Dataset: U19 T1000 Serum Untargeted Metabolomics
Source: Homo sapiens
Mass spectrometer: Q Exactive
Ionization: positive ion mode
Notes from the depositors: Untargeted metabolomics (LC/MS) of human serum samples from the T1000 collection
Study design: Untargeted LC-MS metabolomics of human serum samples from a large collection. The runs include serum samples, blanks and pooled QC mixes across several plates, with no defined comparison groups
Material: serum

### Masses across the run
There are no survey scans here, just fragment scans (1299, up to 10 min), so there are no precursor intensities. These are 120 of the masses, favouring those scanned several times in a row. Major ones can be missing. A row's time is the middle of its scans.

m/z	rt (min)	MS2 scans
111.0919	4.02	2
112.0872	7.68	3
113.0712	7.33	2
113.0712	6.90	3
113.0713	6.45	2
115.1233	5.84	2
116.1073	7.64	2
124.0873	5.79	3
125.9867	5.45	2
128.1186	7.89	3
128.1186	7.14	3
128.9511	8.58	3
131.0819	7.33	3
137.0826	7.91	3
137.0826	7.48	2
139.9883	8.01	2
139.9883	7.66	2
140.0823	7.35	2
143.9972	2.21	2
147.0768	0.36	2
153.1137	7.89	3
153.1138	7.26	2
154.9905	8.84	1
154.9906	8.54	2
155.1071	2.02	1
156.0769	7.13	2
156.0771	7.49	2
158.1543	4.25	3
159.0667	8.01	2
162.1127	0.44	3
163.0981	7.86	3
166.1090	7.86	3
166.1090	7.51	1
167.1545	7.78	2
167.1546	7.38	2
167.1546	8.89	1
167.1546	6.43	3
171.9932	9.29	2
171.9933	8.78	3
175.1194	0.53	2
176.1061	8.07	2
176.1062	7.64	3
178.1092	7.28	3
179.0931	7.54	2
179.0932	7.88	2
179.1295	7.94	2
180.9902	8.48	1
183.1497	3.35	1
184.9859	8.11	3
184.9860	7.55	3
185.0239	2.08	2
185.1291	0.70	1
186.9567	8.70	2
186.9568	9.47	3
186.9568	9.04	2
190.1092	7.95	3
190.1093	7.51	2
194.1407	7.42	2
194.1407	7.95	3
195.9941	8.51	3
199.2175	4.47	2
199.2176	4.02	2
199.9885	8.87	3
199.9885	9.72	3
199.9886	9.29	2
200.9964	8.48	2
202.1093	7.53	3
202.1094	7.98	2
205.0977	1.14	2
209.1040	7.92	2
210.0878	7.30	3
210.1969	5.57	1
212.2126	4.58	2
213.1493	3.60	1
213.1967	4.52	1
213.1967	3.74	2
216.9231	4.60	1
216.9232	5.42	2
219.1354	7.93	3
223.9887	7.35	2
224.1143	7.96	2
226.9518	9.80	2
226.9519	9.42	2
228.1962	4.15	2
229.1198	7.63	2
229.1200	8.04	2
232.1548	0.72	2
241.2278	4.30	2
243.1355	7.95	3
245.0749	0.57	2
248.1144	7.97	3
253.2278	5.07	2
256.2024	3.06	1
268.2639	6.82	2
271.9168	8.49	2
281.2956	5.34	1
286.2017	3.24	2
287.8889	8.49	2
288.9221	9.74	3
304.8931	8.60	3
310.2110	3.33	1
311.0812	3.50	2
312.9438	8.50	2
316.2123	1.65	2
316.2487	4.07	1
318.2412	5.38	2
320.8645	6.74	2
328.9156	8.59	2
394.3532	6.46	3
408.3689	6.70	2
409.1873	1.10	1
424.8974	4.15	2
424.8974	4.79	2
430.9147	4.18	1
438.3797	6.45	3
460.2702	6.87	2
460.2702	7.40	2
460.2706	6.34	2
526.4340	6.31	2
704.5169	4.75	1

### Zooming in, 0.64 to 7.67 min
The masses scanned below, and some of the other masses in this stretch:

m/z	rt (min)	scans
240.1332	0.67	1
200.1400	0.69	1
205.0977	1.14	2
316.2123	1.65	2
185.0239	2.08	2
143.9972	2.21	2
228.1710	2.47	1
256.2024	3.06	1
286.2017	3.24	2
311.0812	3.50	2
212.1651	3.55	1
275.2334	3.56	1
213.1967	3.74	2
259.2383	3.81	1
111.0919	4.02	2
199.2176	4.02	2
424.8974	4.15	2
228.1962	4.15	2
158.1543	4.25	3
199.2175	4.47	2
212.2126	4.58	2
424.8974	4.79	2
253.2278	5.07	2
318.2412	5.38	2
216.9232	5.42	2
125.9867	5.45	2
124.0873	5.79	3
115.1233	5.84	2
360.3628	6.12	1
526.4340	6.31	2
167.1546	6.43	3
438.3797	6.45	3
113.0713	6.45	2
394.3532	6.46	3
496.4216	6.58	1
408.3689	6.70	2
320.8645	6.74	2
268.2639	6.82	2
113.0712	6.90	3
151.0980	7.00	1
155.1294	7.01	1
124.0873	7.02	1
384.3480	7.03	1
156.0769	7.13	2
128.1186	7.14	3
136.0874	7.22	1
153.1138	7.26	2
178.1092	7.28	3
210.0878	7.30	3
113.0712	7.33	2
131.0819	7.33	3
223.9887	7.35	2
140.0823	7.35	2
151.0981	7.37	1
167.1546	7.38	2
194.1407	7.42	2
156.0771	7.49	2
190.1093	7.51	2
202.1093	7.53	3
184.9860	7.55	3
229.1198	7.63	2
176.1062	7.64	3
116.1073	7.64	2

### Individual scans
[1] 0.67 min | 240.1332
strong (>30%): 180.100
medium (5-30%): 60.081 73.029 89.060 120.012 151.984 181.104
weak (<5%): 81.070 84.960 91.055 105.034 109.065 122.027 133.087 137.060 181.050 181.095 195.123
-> By mass alone: 89.060 C4H9O2+, 73.029 C3H5O2+, 60.081 C3H10N+. Formula: undetermined. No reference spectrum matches.

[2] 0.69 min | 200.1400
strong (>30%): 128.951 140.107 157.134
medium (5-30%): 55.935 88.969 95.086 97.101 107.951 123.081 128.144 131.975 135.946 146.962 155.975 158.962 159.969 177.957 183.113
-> Precursor loses HNCO to 157.134. Tentative composition C9H18N3O2+.

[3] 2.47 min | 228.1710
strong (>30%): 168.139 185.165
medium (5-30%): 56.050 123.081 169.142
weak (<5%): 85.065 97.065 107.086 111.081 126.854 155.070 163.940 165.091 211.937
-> Precursor loses HNCO to 185.165. Tentative composition C11H22N3O2+. This ion alone may not settle the call.

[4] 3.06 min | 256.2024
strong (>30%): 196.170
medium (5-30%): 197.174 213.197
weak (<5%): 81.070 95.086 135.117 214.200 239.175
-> C13H26N3O2+ fits the precursor's mass; [M+H]+ of C13H25N3O2. Structure not assigned.

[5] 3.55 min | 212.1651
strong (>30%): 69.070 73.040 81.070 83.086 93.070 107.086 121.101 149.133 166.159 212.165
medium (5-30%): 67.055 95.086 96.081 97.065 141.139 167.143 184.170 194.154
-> The ion is C12H22NO2+.

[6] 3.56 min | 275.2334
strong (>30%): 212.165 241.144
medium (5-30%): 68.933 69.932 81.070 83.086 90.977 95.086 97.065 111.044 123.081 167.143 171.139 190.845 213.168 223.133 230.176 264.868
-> By mass alone: 171.139 C10H19O2+, 167.143 C11H19O+, 97.065 C6H9O+, 95.086 C7H11+, 81.070 C6H9+. Formula: undetermined. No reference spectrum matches.

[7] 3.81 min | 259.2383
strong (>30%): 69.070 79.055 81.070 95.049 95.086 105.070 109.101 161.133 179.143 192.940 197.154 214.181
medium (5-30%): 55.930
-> Precursor loses C2H7N to 214.181. Tentative composition C14H31N2O2+. This ion alone may not settle the call.

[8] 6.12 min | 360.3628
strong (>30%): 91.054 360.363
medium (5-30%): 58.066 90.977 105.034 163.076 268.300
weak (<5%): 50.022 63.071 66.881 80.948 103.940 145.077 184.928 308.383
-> Cetalkonium, CCCCCCCCCCCCCCCC[N+](C)(C)Cc1ccccc1 or a close isomer (C25H46N, [M]+).

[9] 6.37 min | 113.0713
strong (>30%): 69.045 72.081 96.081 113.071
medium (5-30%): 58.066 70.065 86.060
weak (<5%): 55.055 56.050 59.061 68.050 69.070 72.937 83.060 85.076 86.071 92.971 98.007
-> Ion C5H9N2O+, likely [M+H]+ of C5H8N2O; structure open.
Ranked candidates for C5H8N2O [M+H]+:
  0.46 morpholine-4-carbonitrile, N#CN1CCOCC1
  0.08 OCCn1ccnc1
  0.03 2,3,7,7a-tetrahydroimidazo[5,1-b][1,3]oxazole, C1=NCC2OCCN12
  0.43 something else

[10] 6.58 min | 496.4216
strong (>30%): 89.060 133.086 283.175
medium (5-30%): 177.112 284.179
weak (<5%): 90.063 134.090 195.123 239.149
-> Ion C26H58NO7+, likely [M+NH4]+ of C26H54O7; structure open. Likely class: Organooxygen compounds.

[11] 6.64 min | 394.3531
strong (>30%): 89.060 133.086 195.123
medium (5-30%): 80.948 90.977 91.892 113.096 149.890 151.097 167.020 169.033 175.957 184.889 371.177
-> Ion C21H48NO5+, likely [M+NH4]+ of C21H44O5; structure open. Likely class: Organooxygen compounds.
Ranked candidates for C21H44O5 [M+NH4]+:
  0.13 2-[2-[2-(2-tridecoxyethoxy)ethoxy]ethoxy]ethanol, CCCCCCCCCCCCCOCCOCCOCCOCCO
  0.06 2-[2-[2-(2-tridecan-7-yloxyethoxy)ethoxy]ethoxy]ethanol, CCCCCCC(CCCCCC)OCCOCCOCCOCCO
  0.04 CCCCCCCCCCCC(C)OCCOCCOCCOCCO (in silico)
  0.77 something else

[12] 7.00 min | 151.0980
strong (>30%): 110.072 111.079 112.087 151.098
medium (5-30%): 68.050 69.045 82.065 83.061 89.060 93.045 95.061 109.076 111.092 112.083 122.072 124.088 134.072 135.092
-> The ion is C7H11N4+.

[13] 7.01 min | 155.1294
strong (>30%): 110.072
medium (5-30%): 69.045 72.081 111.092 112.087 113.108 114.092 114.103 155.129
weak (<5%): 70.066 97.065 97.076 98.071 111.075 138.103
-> The ion is C7H15N4+.

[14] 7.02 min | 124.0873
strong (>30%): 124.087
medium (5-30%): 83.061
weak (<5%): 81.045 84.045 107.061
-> The ion is C6H10N3+.

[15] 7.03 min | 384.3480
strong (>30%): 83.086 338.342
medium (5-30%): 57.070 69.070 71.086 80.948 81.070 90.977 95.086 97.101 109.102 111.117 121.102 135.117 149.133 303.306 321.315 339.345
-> Ion C23H46NO3+, likely [M+H]+ of C23H45NO3; structure open.

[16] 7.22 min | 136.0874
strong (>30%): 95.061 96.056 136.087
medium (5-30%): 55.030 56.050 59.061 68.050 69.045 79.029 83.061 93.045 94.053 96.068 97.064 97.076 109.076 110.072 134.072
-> The ion is C7H10N3+.

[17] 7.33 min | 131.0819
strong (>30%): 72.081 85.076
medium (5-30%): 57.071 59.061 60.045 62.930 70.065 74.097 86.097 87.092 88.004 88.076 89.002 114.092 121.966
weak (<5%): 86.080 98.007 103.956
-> Ion C5H11N2O2+, likely [M+H]+ of C5H10N2O2; structure open.

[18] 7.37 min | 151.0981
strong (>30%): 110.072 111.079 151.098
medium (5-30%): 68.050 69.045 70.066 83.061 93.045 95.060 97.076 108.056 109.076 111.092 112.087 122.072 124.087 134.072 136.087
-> The ion is C7H11N4+.

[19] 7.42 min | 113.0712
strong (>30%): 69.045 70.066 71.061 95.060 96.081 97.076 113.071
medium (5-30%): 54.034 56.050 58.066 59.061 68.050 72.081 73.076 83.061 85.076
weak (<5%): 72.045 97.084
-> Comes out with scan 17, and the two masses fit one molecule, C5H10N2O2, as [M+H]+ there and [M+H-H2O]+ here. That would make the ion C5H9N2O+.

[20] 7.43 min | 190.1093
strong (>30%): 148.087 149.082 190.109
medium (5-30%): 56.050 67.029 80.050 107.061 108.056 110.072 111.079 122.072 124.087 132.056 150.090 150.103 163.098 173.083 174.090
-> The ion is C9H12N5+.

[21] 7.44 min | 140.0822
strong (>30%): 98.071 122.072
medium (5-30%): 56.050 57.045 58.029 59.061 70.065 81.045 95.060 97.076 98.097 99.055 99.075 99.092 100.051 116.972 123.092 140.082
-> Ion C6H10N3O+, likely [M+H]+ of C6H9N3O; structure open.

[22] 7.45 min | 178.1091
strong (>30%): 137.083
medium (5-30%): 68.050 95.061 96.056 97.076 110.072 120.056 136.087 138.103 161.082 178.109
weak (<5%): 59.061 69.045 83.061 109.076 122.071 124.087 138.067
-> The ion is C8H12N5+.

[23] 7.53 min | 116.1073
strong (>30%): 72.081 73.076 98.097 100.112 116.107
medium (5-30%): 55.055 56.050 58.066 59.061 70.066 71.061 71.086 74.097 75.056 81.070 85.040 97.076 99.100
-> The ion is C6H14NO+.

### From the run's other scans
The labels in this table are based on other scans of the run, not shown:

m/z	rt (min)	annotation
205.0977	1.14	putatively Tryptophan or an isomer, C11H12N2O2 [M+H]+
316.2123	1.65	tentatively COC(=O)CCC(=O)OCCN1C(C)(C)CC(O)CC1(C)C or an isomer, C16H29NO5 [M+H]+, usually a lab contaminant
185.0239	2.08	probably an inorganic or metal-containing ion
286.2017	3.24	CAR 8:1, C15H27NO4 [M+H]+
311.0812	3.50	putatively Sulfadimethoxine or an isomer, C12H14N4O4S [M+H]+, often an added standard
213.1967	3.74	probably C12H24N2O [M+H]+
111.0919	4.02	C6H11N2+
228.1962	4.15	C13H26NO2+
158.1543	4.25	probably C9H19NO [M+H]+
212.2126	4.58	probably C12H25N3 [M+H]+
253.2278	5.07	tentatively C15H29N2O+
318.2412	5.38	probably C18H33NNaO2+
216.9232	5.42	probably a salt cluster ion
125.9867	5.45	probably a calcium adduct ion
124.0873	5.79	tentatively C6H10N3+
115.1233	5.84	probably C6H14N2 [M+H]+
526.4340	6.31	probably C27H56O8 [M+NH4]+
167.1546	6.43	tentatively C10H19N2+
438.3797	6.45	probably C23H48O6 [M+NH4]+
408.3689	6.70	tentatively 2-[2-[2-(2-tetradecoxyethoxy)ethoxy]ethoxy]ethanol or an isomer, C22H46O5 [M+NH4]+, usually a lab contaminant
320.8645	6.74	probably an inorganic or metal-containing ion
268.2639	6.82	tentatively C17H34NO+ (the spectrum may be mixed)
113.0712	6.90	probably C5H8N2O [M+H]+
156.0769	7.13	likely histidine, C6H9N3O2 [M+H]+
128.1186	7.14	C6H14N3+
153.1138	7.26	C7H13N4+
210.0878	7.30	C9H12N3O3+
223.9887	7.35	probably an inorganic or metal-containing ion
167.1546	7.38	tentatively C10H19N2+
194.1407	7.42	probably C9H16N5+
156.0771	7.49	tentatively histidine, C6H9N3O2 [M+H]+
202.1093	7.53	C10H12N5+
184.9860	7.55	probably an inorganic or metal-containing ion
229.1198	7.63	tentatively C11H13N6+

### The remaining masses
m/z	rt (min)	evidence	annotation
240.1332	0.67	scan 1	unassigned
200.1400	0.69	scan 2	tentatively C9H18N3O2+
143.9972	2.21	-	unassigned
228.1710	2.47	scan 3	tentatively C11H22N3O2+
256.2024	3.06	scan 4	probably C13H25N3O2 [M+H]+
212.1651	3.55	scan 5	C12H22NO2+
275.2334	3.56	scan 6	unassigned
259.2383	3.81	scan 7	tentatively C14H31N2O2+
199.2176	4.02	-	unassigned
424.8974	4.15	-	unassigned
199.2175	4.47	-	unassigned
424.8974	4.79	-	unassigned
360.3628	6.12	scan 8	Cetalkonium or an isomer, C25H46N [M]+, usually a lab contaminant
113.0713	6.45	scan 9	probably C5H8N2O [M+H]+
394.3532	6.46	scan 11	probably C21H44O5 [M+NH4]+
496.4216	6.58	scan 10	probably C26H54O7 [M+NH4]+, in a PEG-type series, so probably a contaminant
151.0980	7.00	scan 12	C7H11N4+
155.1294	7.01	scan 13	C7H15N4+
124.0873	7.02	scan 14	C6H10N3+
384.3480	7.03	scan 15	probably C23H45NO3 [M+H]+
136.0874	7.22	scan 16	C7H10N3+
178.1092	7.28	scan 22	C8H12N5+
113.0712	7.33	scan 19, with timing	probably [M+H-H2O]+ of the molecule that gives 131.0819 (C5H10N2O2)
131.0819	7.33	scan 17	probably C5H10N2O2 [M+H]+
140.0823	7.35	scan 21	probably C6H9N3O [M+H]+
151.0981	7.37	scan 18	C7H11N4+
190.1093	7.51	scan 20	C9H12N5+
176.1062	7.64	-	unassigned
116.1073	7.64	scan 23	C6H14NO+

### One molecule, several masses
- At 7.33 min, 2 masses probably come from one molecule, C5H10N2O2: 131.0819 [M+H]+ and 113.0712 [M+H-H2O]+.